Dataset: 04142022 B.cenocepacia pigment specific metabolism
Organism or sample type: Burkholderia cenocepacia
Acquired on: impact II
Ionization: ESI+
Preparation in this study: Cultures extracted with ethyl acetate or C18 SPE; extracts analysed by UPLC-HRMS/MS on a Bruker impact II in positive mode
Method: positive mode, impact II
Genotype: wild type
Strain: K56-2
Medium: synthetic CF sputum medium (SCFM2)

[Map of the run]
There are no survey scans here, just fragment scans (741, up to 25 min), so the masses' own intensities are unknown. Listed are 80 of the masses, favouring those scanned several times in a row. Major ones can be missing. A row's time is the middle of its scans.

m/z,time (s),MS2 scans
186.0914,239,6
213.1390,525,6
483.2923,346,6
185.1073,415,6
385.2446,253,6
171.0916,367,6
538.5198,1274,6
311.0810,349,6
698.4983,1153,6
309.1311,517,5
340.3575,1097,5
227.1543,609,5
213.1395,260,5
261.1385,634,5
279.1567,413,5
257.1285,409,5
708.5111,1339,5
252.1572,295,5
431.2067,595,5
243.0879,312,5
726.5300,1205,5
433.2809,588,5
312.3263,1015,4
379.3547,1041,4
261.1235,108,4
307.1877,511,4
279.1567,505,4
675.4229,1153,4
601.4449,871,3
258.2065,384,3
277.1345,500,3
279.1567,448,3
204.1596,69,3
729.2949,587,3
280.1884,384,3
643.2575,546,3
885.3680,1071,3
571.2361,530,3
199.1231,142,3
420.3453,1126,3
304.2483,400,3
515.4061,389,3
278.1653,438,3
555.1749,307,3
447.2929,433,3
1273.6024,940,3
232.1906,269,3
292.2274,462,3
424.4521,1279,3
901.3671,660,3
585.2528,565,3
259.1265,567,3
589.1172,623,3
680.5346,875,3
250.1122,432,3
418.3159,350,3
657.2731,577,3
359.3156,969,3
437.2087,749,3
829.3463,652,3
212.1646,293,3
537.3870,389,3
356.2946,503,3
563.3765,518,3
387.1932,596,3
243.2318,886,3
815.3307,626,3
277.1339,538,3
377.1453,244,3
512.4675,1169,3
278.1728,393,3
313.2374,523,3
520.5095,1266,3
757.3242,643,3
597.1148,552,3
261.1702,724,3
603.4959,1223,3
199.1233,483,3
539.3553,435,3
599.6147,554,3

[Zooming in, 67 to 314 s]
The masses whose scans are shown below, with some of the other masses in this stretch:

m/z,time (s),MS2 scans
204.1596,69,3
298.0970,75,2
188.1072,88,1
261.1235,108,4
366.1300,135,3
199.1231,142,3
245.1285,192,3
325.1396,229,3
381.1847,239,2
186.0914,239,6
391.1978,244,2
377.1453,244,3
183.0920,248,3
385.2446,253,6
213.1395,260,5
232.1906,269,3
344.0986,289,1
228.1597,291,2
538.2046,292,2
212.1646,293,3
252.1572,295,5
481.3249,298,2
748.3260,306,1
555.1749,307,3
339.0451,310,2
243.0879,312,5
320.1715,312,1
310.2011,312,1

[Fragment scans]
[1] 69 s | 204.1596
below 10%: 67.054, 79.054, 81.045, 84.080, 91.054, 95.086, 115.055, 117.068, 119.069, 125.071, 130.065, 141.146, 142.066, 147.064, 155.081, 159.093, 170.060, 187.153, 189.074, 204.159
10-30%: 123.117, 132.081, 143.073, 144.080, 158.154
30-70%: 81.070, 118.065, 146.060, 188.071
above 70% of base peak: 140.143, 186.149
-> C10H22NO3+; most likely C10H21NO3 as [M+H]+. No structure assigned. Confidence 0.99. Likely class: Carboxylic acids and derivatives.
Peaks: 204.159 precursor; 186.149 C10H20NO2+ loss of H2O; 158.154 C9H20NO+ loss of CH2O2; 140.143 C9H18N+ loss of CH2O2 + H2O; 123.117 C9H15+; 95.086 C7H11+; 91.054 C7H7+; 84.080 C5H10N+ loss of C5H12O3; 81.070 C6H9+; 79.054 C6H7+; 67.054 C5H7+

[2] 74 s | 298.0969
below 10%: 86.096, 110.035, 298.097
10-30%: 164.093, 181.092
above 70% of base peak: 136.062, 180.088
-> C11H16N5O3S+; most likely C11H15N5O3S as [M+H]+. No structure assigned. Confidence 0.80.
Chance of each structure for C11H15N5O3S [M+H]+: 5'-methylthioadenosine, CSCC1OC(n2cnc3c(N)ncnc32)C(O)C1O 0.26; none of these 0.74
Peaks: 298.097 precursor; 180.088 C7H10N5O+ loss of C4H6O2S; 164.093 C7H10N5+ loss of C4H6O3S; 136.062 C5H6N5+ loss of C6H10O3S; 110.035 C4H4N3O+ loss of C7H12N2O2S; 86.096 C5H12N+

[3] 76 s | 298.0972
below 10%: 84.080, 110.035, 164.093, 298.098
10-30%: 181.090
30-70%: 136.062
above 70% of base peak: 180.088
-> C11H16N5O3S+; most likely C11H15N5O3S as [M+H]+. No structure assigned. Confidence 0.80.
Chance of each structure for C11H15N5O3S [M+H]+: 5'-methylthioadenosine, CSCC1OC(n2cnc3c(N)ncnc32)C(O)C1O 0.26; none of these 0.74
Peaks: 298.098 precursor; 180.088 C7H10N5O+ loss of C4H6O2S; 164.093 C7H10N5+ loss of C4H6O3S; 136.062 C5H6N5+ loss of C6H10O3S; 110.035 C4H4N3O+ loss of C7H12N2O2S; 84.080 C5H10N+

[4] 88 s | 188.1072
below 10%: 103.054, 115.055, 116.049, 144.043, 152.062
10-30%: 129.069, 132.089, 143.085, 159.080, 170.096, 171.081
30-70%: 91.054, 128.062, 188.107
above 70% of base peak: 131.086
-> C12H14NO+; most likely C12H13NO as [M+H]+. No structure assigned. Confidence 0.71.
Peaks: 188.107 precursor; 171.081 C12H11O+ loss of NH3; 170.096 C12H12N+ loss of H2O; 159.080 C11H11O+ loss of CH3N; 143.085 C11H11+ loss of CH3NO; 131.086 C10H11+ loss of C2H3NO; 129.069 C10H9+ loss of C2H5NO; 128.062 C10H8+•; 116.049 C8H6N+ loss of C4H8O; 115.055 C9H7+ loss of C3H7NO; 103.054 C8H7+ loss of C4H7NO; 91.054 C7H7+ loss of C5H7NO

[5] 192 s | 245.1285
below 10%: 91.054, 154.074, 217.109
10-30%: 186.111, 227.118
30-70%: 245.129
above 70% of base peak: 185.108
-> Composition C14H17N2O2+; not identified further. Confidence 1.00.
Peaks: 245.129 precursor; 227.118 C14H15N2O+ loss of H2O; 185.108 C12H13N2+ loss of C2H4O2; 91.054 C7H7+ loss of C7H10N2O2

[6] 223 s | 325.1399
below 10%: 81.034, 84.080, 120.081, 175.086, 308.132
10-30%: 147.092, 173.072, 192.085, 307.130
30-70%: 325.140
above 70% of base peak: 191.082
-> [M+H]+ of C15H20N2O6, probably Quinoxalinedione + 2Methyl +, Cc1cc2[nH]c(=O)c(=O)n(CC(O)C(O)C(O)CO)c2cc1C. Confidence 0.78.
Chance of each structure for C15H20N2O6 [M+H]+: Quinoxalinedione + 2Methyl +, Cc1cc2[nH]c(=O)c(=O)n(CC(O)C(O)C(O)CO)c2cc1C 0.78; Cc1cc2[nH]c(=O)c(=O)[nH]c2c(CC(O)C(O)C(O)CO)c1C 0.05; none of these 0.17
Peaks: 325.140 precursor; 307.130 C15H19N2O5+ loss of H2O; 191.082 C10H11N2O2+ loss of C5H10O4; 175.086 C10H11N2O+ loss of C5H10O5; 173.072 C10H9N2O+ loss of C5H12O5; 147.092 C9H11N2+ loss of C6H10O6; 120.081 C8H10N+; 84.080 C5H10N+; 81.034 C5H5O+

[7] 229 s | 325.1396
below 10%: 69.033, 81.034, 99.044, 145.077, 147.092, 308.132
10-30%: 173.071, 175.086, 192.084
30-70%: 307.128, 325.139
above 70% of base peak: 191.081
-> [M+H]+ of C15H20N2O6, probably Quinoxalinedione + 2Methyl +, Cc1cc2[nH]c(=O)c(=O)n(CC(O)C(O)C(O)CO)c2cc1C. Confidence 0.79. Likely class: Diazanaphthalenes.
Chance of each structure for C15H20N2O6 [M+H]+: Quinoxalinedione + 2Methyl +, Cc1cc2[nH]c(=O)c(=O)n(CC(O)C(O)C(O)CO)c2cc1C 0.79; Cc1cc2[nH]c(=O)c(=O)[nH]c2c(CC(O)C(O)C(O)CO)c1C 0.05; none of these 0.16
Peaks: 325.139 precursor; 307.128 C15H19N2O5+ loss of H2O; 191.081 C10H11N2O2+ loss of C5H10O4; 175.086 C10H11N2O+ loss of C5H10O5; 173.071 C10H9N2O+ loss of C5H12O5; 147.092 C9H11N2+ loss of C6H10O6; 145.077 C9H9N2+ loss of C6H12O6; 81.034 C5H5O+; 69.033 C4H5O+

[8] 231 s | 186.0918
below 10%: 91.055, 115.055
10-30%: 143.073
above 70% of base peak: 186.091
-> C12H12NO+; most likely C12H11NO as [M+H]+. No structure assigned. Confidence 0.83.
Peaks: 186.091 precursor; 143.073 C10H9N+•; 115.055 C9H7+ loss of C3H5NO

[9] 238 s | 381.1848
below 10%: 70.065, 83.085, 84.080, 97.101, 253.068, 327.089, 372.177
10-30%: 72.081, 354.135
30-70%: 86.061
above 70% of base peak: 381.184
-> Fragments with one fitting formula: 97.101 C7H13+, 86.061 C4H8NO+, 84.080 C5H10N+, 83.085 C6H11+, 72.081 C4H10N+, 70.065 C4H8N+.

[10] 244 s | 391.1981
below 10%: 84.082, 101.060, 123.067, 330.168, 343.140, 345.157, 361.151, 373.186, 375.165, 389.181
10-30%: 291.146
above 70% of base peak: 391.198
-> C19H27N4O5+; most likely C19H26N4O5 as [M+H]+. No structure assigned. Confidence 0.85.
Chance of each structure for C19H26N4O5 [M+H]+: COc1cc2c(N(C)C)nc(N3CCC(C(=O)O)CC3)nc2c(OC)c1OC 0.06; COc1cc(Cc2cnc(NCCCCC(=O)O)nc2N)cc(OC)c1OC (in silico) 0.04; COc1cc(Cc2cnc(N)nc2N)cc(OCCCCCC(=O)O)c1OC 0.03; none of these 0.87
Peaks: 391.198 precursor; 375.165 C18H23N4O5+ loss of CH4; 373.186 C19H25N4O4+ loss of H2O; 361.151 C17H21N4O5+ loss of C2H6; 343.140 C17H19N4O4+; 330.168 C17H22N4O3+•; 291.146 C14H19N4O3+ loss of C5H8O2; 123.067 C5H7N4+; 101.060 C5H9O2+; 84.082 C5H10N+

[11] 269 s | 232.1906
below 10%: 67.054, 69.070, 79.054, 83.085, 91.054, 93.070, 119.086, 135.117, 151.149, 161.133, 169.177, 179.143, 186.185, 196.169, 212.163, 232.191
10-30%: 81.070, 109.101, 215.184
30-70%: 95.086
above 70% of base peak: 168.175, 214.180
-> C12H26NO3+; most likely C12H25NO3 as [M+H]+. No structure assigned. Confidence 0.96. Likely class: Carboxylic acids and derivatives.
Peaks: 232.191 precursor; 214.180 C12H24NO2+ loss of H2O; 196.169 C12H22NO+ loss of 2 H2O; 186.185 C11H24NO+ loss of CH2O2; 179.143 C12H19O+ loss of 2 H2O + NH3; 168.175 C11H22N+ loss of CH2O2 + H2O; 161.133 C12H17+; 151.149 C11H19+; 135.117 C10H15+; 109.101 C8H13+; 95.086 C7H11+; 93.070 C7H9+; 91.054 C7H7+; 83.085 C6H11+ loss of C6H15NO3; 81.070 C6H9+; 79.054 C6H7+; 67.054 C5H7+

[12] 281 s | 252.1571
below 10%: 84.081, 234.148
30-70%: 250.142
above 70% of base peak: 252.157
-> Tentative composition C12H23NNaO3+.

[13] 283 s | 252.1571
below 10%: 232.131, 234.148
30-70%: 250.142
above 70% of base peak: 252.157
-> Composition C12H23NNaO3+; not identified further.

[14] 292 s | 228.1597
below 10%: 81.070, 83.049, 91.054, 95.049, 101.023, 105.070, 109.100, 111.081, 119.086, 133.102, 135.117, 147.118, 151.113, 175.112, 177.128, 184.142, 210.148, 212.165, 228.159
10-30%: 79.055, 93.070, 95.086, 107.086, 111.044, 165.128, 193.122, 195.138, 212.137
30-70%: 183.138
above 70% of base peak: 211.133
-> Composition C12H22NO3+; not identified further. Confidence 0.99.
Peaks: 228.159 precursor; 211.133 C12H19O3+ loss of NH3; 193.122 C12H17O2+ loss of H2O + NH3; 183.138 C11H19O2+ loss of CH3NO; 175.112 C12H15O+ loss of 2 H2O + NH3; 165.128 C11H17O+ loss of CH5NO2; 151.113 C10H15O+ loss of C2H7NO2; 147.118 C11H15+; 135.117 C10H15+ loss of C2H7NO3; 133.102 C10H13+; 119.086 C9H11+; 111.081 C7H11O+ loss of C5H11NO2; 111.044 C6H7O2+ loss of C6H15NO; 109.100 C8H13+ loss of C4H9NO3; 107.086 C8H11+ loss of C4H11NO3; 105.070 C8H9+; 101.023 C4H5O3+ loss of C8H17N; 95.086 C7H11+ loss of C5H11NO3; 95.049 C6H7O+ loss of C6H15NO2; 93.070 C7H9+ loss of C5H13NO3; 91.054 C7H7+; 83.049 C5H7O+ loss of C7H15NO2; 81.070 C6H9+ loss of C6H13NO3; 79.055 C6H7+ loss of C6H15NO3

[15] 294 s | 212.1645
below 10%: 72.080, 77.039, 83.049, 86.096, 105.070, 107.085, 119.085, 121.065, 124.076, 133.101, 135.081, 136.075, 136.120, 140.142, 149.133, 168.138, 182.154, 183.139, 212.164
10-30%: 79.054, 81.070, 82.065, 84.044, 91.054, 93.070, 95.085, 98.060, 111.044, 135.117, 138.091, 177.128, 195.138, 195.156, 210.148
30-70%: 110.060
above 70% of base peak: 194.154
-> Composition C12H22NO2+; not identified further. Confidence 1.00.
Peaks: 212.164 precursor; 195.138 C12H19O2+ loss of NH3; 194.154 C12H20NO+ loss of H2O; 183.139 C11H19O2+ loss of CH3N; 182.154 C11H20NO+ loss of CH2O; 177.128 C12H17O+ loss of H2O + NH3; 168.138 C10H18NO+ loss of C2H4O; 149.133 C11H17+ loss of CH5NO2; 138.091 C8H12NO+ loss of C4H10O; 135.117 C10H15+ loss of C2H7NO2; 135.081 C9H11O+; 133.101 C10H13+; 124.076 C7H10NO+ loss of C5H12O; 111.044 C6H7O2+ loss of C6H15N; 110.060 C6H8NO+ loss of C6H14O; 107.085 C8H11+ loss of C4H11NO2; 105.070 C8H9+; 98.060 C5H8NO+ loss of C7H14O; 95.085 C7H11+ loss of C5H11NO2; 93.070 C7H9+ loss of C5H13NO2; 91.054 C7H7+; 86.096 C5H12N+ loss of C7H10O2; 84.044 C4H6NO+ loss of C8H16O; 83.049 C5H7O+ loss of C7H15NO; 82.065 C5H8N+ loss of C7H14O2; 81.070 C6H9+ loss of C6H13NO2; 79.054 C6H7+ loss of C6H15NO2; 77.039 C6H5+; 72.080 C4H10N+ loss of C8H12O2

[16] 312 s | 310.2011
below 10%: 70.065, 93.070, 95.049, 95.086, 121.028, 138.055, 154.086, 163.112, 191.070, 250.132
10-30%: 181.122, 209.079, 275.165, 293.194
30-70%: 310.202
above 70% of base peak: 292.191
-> Composition C17H28NO4+; not identified further. Confidence 1.00.
Peaks: 310.202 precursor; 292.191 C17H26NO3+ loss of H2O; 275.165 C17H23O3+ loss of H2O + NH3; 181.122 C11H17O2+ loss of C6H11NO2; 163.112 C11H15O+ loss of C6H13NO3; 154.086 C8H12NO2+ loss of C9H16O2; 138.055 C7H8NO2+ loss of C10H20O2; 121.028 C7H5O2+ loss of C10H23NO2; 95.086 C7H11+; 95.049 C6H7O+; 93.070 C7H9+; 70.065 C4H8N+

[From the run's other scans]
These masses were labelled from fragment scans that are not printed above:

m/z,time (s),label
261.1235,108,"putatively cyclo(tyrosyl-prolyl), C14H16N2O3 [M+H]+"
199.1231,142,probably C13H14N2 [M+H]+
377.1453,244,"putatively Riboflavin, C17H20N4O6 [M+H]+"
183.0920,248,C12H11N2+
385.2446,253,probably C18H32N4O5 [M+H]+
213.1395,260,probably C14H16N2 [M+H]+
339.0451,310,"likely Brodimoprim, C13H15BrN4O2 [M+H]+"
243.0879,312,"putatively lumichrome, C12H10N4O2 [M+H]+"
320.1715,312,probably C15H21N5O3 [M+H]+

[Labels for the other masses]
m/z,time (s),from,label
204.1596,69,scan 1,probably C10H21NO3 [M+H]+
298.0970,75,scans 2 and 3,probably C11H15N5O3S [M+H]+
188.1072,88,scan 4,probably C12H13NO [M+H]+
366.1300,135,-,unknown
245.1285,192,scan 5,C14H17N2O2+
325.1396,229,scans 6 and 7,"likely Quinoxalinedione + 2Methyl +, C15H20N2O6 [M+H]+"
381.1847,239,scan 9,unknown
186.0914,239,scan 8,probably C12H11NO [M+H]+
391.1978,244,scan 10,probably C19H26N4O5 [M+H]+
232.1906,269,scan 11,probably C12H25NO3 [M+H]+
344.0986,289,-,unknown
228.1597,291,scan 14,C12H22NO3+
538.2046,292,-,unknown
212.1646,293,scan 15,C12H22NO2+
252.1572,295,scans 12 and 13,tentatively C12H23NNaO3+
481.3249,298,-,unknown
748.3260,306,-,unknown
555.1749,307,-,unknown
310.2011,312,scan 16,C17H28NO4+